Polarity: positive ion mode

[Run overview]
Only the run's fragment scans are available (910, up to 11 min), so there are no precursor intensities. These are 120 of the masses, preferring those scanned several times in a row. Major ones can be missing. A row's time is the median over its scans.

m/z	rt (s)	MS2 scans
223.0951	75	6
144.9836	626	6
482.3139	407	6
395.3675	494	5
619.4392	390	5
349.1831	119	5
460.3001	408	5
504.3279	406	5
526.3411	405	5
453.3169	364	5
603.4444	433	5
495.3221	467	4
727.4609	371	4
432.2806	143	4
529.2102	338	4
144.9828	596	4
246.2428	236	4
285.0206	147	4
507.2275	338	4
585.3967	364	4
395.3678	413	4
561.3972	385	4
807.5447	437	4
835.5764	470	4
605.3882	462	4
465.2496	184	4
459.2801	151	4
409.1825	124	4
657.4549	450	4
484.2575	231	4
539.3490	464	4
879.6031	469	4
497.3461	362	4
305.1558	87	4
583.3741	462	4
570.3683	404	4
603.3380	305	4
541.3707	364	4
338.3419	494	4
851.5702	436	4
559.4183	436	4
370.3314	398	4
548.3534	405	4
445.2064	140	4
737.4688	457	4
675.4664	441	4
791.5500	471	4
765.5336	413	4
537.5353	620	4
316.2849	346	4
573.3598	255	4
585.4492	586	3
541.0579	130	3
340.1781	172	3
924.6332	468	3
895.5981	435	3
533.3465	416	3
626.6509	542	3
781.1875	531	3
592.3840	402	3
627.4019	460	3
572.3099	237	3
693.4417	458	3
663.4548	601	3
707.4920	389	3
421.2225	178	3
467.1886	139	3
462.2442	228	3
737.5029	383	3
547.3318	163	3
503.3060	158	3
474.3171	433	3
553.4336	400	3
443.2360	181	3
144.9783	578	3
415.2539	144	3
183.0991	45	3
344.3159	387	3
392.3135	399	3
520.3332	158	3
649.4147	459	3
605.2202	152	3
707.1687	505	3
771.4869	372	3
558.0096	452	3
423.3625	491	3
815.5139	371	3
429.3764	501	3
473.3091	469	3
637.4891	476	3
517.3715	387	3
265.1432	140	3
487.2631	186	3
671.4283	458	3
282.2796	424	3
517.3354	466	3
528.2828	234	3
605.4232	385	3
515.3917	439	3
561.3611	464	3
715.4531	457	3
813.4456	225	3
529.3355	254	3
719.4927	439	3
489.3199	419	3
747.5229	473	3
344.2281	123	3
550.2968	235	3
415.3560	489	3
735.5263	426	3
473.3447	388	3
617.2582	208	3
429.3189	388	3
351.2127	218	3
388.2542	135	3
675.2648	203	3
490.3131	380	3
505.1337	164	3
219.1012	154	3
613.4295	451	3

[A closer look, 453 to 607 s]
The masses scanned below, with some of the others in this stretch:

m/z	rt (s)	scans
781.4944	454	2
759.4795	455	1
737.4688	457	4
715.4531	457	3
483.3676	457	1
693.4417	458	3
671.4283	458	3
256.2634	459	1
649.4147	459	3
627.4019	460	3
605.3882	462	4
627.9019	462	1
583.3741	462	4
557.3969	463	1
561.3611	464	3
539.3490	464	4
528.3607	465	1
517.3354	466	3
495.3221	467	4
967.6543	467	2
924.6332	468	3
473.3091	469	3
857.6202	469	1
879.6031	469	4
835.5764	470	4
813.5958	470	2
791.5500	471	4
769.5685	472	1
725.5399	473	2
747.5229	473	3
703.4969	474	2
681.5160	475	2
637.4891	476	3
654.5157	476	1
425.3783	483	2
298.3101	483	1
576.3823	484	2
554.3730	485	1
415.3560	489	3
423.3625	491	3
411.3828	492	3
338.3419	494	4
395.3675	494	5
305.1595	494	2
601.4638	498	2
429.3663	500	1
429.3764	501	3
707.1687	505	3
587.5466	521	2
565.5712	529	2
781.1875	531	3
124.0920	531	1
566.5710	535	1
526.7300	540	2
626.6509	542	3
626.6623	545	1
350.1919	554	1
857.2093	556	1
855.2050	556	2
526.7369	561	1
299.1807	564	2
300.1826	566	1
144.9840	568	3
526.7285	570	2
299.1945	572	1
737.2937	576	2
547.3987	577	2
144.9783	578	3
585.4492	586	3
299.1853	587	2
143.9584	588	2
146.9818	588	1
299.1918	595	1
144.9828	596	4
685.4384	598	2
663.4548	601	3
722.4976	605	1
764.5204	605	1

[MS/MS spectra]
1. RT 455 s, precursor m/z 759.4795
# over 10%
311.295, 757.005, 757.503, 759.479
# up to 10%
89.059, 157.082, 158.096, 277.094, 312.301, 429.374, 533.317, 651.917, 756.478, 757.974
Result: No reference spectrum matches. No confident formula. By mass alone: 158.096 C11H12N+, 89.059 C4H9O2+.

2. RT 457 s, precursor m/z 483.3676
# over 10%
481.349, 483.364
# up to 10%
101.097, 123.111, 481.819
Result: Best ion formula, uncertain: C28H51O6+. This scan alone may not settle the call.

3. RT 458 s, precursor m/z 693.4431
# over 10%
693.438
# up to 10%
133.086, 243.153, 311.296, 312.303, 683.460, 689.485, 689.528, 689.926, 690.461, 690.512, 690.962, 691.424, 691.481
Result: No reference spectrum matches. No confident formula. By mass alone: 133.086 C6H13O3+.

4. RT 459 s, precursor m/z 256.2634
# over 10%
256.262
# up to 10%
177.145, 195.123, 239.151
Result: Best ion formula, uncertain: C16H34NO+.

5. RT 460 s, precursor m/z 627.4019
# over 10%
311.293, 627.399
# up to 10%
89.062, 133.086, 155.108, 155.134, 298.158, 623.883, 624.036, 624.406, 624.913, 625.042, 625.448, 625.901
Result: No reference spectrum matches. No confident formula. By mass alone: 133.086 C6H13O3+.

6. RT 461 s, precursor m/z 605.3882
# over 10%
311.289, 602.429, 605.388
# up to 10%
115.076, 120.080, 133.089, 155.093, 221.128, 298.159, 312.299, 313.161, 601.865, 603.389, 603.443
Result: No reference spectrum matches. No confident formula. By mass alone: 120.080 C8H10N+, 115.076 C6H11O2+.

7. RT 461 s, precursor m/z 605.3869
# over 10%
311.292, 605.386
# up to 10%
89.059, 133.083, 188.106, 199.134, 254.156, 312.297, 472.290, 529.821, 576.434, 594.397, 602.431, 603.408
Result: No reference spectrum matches. No confident formula. By mass alone: 89.059 C4H9O2+.

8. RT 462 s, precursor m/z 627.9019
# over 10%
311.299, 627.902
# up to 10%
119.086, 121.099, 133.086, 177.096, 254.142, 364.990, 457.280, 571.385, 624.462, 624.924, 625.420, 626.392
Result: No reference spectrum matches. No confident formula. By mass alone: 133.086 C6H13O3+, 119.086 C9H11+.

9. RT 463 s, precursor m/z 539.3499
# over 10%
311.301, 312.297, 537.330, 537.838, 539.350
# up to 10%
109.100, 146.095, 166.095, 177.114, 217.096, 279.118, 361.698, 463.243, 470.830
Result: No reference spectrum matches. No confident formula. By mass alone: 109.100 C8H13+.

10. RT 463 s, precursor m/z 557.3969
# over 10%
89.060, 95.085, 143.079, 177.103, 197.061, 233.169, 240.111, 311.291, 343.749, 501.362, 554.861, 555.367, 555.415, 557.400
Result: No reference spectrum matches. No confident formula. By mass alone: 95.085 C7H11+, 89.060 C4H9O2+.

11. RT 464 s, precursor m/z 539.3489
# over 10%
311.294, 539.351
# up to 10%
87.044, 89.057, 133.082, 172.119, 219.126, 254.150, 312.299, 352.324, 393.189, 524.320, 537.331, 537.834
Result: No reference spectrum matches. No confident formula. By mass alone: 172.119 C6H14N5O+, 87.044 C4H7O2+.

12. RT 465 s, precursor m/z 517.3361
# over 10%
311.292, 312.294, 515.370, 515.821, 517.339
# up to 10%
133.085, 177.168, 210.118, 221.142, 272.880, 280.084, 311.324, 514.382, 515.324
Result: Best ion formula, uncertain: C27H49O9+. This scan alone may not settle the call.

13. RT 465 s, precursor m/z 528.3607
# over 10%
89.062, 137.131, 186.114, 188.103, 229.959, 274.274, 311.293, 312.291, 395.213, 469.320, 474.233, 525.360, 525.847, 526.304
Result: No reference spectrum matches. No confident formula.

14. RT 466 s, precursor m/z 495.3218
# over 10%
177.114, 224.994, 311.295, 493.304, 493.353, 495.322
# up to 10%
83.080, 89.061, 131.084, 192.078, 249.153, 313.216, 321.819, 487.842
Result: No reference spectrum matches. Formula candidates: C30H43N2O4+, score 0.09.

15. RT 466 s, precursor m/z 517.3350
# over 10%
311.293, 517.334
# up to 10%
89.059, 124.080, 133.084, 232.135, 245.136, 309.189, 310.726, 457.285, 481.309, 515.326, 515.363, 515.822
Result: Best ion formula, uncertain: C27H49O9+. This scan alone may not settle the call.

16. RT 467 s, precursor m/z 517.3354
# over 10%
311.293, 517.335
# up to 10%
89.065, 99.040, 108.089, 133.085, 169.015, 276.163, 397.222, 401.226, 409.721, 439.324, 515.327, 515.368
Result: Best ion formula, uncertain: C27H49O9+. This scan alone may not settle the call.

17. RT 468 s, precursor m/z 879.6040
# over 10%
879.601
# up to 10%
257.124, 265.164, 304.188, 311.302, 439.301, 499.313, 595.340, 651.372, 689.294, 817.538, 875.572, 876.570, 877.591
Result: Best ion formula, uncertain: C44H88NaO15+. This ion alone may not settle the call.

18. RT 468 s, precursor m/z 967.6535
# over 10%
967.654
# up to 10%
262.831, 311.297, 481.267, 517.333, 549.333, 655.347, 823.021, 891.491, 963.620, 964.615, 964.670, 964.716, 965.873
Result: Best ion formula, uncertain: C48H96NaO17+. This ion alone may not settle the call.

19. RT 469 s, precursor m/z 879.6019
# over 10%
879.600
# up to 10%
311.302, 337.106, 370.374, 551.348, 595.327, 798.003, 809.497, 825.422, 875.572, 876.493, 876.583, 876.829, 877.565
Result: Best ion formula, uncertain: C44H88NaO15+. This ion alone may not settle the call.

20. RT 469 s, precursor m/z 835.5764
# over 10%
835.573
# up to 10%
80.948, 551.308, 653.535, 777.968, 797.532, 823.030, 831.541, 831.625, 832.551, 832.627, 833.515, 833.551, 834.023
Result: Best ion formula, uncertain: C42H84NaO14+. This ion alone may not settle the call.

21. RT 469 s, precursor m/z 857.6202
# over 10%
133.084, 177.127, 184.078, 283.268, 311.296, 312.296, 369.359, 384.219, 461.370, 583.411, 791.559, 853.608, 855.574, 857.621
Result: Best ion formula, uncertain: C44H89O15+. This scan alone may not settle the call. Much of the strong signal is not assigned to this ion.

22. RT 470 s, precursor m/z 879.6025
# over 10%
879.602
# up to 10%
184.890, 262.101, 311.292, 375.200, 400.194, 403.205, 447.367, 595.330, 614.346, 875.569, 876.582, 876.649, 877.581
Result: Best ion formula, uncertain: C44H88NaO15+. This ion alone may not settle the call.

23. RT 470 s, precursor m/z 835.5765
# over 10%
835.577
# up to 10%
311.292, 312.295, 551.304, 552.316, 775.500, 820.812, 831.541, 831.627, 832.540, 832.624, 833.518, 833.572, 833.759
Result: Best ion formula, uncertain: C42H84NaO14+. This ion alone may not settle the call.

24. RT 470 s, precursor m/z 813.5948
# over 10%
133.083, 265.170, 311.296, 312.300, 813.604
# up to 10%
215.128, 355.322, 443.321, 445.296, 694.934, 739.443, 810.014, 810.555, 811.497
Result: Best ion formula, uncertain: C42H85O14+. This scan alone may not settle the call.

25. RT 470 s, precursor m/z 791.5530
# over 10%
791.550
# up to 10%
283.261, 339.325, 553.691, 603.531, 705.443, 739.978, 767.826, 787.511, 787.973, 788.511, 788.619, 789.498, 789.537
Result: Best ion formula, uncertain: C41H80N2O10P+. This scan alone may not settle the call.

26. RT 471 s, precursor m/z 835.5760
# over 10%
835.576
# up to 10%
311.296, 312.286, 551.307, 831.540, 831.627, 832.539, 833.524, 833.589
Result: Ion formula C42H84NaO14+; adduct and structure open. This ion alone may not settle the call.

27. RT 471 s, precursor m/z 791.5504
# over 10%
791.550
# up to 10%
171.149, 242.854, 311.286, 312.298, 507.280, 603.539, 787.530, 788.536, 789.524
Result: Best ion formula, uncertain: C41H80N2O10P+. This scan alone may not settle the call.

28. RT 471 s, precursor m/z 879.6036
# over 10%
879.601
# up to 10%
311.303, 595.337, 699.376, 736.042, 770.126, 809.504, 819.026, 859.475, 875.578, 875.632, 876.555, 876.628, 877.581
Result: Best ion formula, uncertain: C44H88NaO15+. This ion alone may not settle the call.

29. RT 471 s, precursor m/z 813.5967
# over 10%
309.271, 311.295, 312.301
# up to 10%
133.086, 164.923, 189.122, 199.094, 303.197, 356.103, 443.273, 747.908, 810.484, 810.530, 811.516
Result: Best ion formula, uncertain: C42H85O14+. This scan alone may not settle the call.
Annotated peaks:
311.295 C20H39O2+
133.086 C6H13O3+
Ranked candidates for C42H84O14 [M+H]+:
CCCCCCCCCCCCCCCCCC(=O)OCCOCCOCCOCCOCCOCCOCCOCCOCCOCCOCCOCCO: 37%
none of these: 63%

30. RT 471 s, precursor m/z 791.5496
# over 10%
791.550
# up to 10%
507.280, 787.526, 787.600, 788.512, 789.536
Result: Ion formula C40H80NaO13+; adduct and structure open. This ion alone may not settle the call.

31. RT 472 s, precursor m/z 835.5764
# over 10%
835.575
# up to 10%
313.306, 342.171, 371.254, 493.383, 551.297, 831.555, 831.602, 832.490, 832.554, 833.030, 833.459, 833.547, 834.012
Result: Best ion formula, uncertain: C42H84NaO14+. This ion alone may not settle the call.

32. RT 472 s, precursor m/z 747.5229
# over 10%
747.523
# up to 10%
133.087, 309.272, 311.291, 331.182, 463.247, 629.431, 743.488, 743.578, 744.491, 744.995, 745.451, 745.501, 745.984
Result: Best ion formula, uncertain: C38H76NaO12+. This scan alone may not settle the call.

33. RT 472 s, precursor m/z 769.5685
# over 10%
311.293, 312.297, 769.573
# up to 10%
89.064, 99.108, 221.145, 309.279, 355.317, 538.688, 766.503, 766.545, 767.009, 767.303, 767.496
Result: Likely formula C40H80O13 ([M+H]+, ion C40H81O13+). This scan alone may not settle the call.
Annotated peaks:
769.573 C40H81O13+ precursor
311.293 C20H39O2+
Ranked candidates for C40H80O13 [M+H]+:
CCCCCCCCCCCCCCCCCC(=O)OCCOCCOCCOCCOCCOCCOCCOCCOCCOCCOCCO: 38%
none of these: 62%

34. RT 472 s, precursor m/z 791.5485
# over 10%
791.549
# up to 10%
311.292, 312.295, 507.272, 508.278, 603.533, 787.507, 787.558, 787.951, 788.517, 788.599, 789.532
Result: Comes out with scan 33, and together they fit one molecule, C40H80O13, as [M+H]+ there and [M+Na]+ here. That would make the ion C40H80NaO13+.

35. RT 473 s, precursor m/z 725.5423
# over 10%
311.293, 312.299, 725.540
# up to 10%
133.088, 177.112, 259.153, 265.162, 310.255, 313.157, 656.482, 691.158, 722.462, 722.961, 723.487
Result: Best ion formula, uncertain: C38H77O12+. This ion alone may not settle the call.
Annotated peaks:
725.540 C38H77O12+ precursor
311.293 C20H39O2+
177.112 C8H17O4+

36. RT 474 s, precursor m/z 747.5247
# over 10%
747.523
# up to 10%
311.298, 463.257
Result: Best ion formula, uncertain: C38H76NaO12+. This scan alone may not settle the call.

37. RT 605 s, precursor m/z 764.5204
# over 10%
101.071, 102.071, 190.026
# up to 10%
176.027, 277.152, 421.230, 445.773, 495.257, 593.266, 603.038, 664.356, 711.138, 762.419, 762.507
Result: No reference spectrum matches. No confident formula. By mass alone: 101.071 C4H9N2O+.

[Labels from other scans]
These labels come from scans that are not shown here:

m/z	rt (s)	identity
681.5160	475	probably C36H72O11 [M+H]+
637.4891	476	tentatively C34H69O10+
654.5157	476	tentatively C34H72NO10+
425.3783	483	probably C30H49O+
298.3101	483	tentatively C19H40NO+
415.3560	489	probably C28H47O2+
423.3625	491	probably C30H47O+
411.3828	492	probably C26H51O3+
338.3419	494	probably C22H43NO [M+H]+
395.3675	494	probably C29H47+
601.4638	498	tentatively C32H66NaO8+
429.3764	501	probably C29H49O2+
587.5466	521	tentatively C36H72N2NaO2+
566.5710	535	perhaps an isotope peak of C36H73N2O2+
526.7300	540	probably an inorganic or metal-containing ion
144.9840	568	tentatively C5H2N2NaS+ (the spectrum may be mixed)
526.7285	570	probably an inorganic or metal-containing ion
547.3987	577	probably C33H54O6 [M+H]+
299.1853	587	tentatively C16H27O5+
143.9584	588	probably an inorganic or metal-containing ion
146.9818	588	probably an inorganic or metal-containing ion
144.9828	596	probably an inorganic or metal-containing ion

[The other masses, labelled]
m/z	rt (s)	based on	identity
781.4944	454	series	likely a PEG-type polymer or detergent, one of a series 44.026 Da apart in neutral mass
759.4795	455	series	likely a PEG-type polymer or detergent, one of a series 44.026 Da apart in neutral mass
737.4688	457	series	likely a PEG-type polymer or detergent, one of a series 44.026 Da apart in neutral mass
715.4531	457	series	likely a PEG-type polymer or detergent, one of a series 44.026 Da apart in neutral mass
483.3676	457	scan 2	tentatively C28H51O6+
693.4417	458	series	likely a PEG-type polymer or detergent, one of a series 44.026 Da apart in neutral mass
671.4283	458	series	likely a PEG-type polymer or detergent, one of a series 44.026 Da apart in neutral mass
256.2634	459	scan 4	tentatively C16H34NO+
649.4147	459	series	likely a PEG-type polymer or detergent, one of a series 44.026 Da apart in neutral mass
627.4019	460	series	likely a PEG-type polymer or detergent, one of a series 44.026 Da apart in neutral mass
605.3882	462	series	likely a PEG-type polymer or detergent, one of a series 44.026 Da apart in neutral mass
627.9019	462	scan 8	unlabelled
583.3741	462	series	likely a PEG-type polymer or detergent, one of a series 44.026 Da apart in neutral mass
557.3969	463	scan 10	unlabelled
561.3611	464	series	likely a PEG-type polymer or detergent, one of a series 44.026 Da apart in neutral mass
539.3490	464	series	likely a PEG-type polymer or detergent, one of a series 44.026 Da apart in neutral mass
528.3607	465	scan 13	unlabelled
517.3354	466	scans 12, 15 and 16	tentatively C27H49O9+, in a PEG-type series, so probably a contaminant
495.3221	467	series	likely a PEG-type polymer or detergent, one of a series 44.026 Da apart in neutral mass
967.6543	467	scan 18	tentatively C48H96NaO17+
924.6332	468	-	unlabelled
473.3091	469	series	likely a PEG-type polymer or detergent, one of a series 44.026 Da apart in neutral mass
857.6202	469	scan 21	tentatively C44H89O15+ (the spectrum may be mixed)
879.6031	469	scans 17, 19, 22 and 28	tentatively C44H88NaO15+
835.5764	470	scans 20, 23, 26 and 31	tentatively C42H84NaO14+
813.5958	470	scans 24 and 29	tentatively C42H85O14+
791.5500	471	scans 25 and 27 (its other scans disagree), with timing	tentatively C41H80N2O10P+, though it may just be [M+Na]+ of the molecule that gives 769.5685 (C40H80O13)
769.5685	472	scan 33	probably C40H80O13 [M+H]+
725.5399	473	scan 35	tentatively C38H77O12+
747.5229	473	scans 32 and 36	tentatively C38H76NaO12+
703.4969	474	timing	probably [M+Na]+ of the molecule that gives 681.5160 (C36H72O11)
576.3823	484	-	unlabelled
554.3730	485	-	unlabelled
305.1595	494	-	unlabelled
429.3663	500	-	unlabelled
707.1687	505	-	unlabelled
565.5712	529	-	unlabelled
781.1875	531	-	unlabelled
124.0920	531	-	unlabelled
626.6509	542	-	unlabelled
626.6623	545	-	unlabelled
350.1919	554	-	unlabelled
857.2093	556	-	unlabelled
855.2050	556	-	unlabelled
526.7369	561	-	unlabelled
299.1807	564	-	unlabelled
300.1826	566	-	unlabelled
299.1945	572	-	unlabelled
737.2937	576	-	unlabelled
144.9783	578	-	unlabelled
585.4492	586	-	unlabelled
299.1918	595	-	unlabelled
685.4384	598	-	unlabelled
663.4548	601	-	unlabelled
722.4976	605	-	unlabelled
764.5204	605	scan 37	unlabelled

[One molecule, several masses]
- At 475 s, 2 masses probably come from one molecule, C36H72O11: 681.5160 [M+H]+ and 703.4969 [M+Na]+.